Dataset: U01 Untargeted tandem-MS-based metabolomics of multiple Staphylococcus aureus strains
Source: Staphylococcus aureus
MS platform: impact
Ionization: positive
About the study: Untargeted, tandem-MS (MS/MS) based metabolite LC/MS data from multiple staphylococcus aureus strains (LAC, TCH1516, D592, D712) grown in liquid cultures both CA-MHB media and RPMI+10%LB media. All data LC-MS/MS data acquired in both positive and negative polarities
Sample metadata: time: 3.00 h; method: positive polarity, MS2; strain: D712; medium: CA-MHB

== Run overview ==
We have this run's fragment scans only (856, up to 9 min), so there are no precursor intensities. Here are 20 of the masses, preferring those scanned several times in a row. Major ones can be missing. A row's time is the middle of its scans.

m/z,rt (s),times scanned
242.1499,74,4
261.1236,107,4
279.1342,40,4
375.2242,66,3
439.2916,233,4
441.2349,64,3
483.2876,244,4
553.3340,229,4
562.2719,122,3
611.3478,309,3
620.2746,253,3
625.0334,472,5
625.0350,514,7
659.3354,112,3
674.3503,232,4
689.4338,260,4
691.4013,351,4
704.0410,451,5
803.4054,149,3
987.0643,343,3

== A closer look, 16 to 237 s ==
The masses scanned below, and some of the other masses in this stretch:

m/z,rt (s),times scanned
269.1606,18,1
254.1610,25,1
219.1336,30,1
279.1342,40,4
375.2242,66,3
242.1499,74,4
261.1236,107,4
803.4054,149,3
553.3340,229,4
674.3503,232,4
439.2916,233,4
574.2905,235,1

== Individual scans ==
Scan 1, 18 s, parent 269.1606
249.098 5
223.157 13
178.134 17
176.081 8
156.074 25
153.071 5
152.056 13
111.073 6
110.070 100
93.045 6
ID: Likely formula C12H20N4O3 ([M+H]+, ion C12H21N4O3+). Class: Carboxylic acids and derivatives.
Peak assignments:
  m/z 178.134 C10H16N3+
  m/z 176.081 C9H10N3O+
  m/z 110.070 C5H8N3+
  m/z 93.045 C5H5N2+
Chance of each structure for C12H20N4O3 [M+H]+:
  Histidinyl-Isoleucine, CCC(C)C(NC(=O)C(N)Cc1c[nH]cn1)C(=O)O, p=0.21
  Histidinyl-Leucine, CC(C)CC(NC(=O)C(N)Cc1c[nH]cn1)C(=O)O, p=0.15
  none of these, p=0.64

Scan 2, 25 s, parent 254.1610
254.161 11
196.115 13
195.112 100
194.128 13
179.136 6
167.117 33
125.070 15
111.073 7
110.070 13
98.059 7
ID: Ion formula C11H20N5O2+; adduct and structure open. Class: Carboxylic acids and derivatives.
Peak assignments:
  m/z 254.161 C11H20N5O2+ (precursor)
  m/z 195.112 C10H15N2O2+
  m/z 194.128 C10H16N3O+
  m/z 167.117 C9H15N2O+
  m/z 125.070 C6H9N2O+
  m/z 110.070 C5H8N3+
  m/z 98.059 C5H8NO+

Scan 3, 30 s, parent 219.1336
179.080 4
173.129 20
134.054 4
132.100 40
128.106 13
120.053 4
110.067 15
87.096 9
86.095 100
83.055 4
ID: Likely formula C9H18N2O4 ([M+H]+, ion C9H19N2O4+). Class: Carboxylic acids and derivatives.
Peak assignments:
  m/z 173.129 C8H17N2O2+
  m/z 132.100 C6H14NO2+
  m/z 128.106 C7H14NO+
  m/z 86.095 C5H12N+

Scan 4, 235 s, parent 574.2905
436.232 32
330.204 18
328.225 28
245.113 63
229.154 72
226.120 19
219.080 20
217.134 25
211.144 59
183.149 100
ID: Likely formula C25H43N5O8S ([M+H]+, ion C25H44N5O8S+).
Peak assignments:
  m/z 330.204 C20H28NO3+
  m/z 328.225 C21H30NO2+
  m/z 245.113 C10H17N2O5+
  m/z 229.154 C11H21N2O3+
  m/z 217.134 C13H17N2O+
  m/z 211.144 C11H19N2O2+
  m/z 183.149 C10H19N2O+

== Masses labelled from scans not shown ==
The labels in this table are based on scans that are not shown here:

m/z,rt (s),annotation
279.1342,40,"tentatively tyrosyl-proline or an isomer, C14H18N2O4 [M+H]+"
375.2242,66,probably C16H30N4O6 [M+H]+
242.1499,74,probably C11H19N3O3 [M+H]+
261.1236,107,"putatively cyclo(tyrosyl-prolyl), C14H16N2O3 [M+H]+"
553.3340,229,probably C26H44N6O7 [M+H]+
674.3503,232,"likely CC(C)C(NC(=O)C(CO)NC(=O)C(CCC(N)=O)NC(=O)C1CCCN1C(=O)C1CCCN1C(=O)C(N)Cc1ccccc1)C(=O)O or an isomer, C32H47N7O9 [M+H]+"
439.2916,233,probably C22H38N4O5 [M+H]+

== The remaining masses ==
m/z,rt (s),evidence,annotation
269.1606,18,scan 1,probably C12H20N4O3 [M+H]+
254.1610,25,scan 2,C11H20N5O2+
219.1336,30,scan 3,probably C9H18N2O4 [M+H]+
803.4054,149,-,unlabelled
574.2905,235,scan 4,probably C25H43N5O8S [M+H]+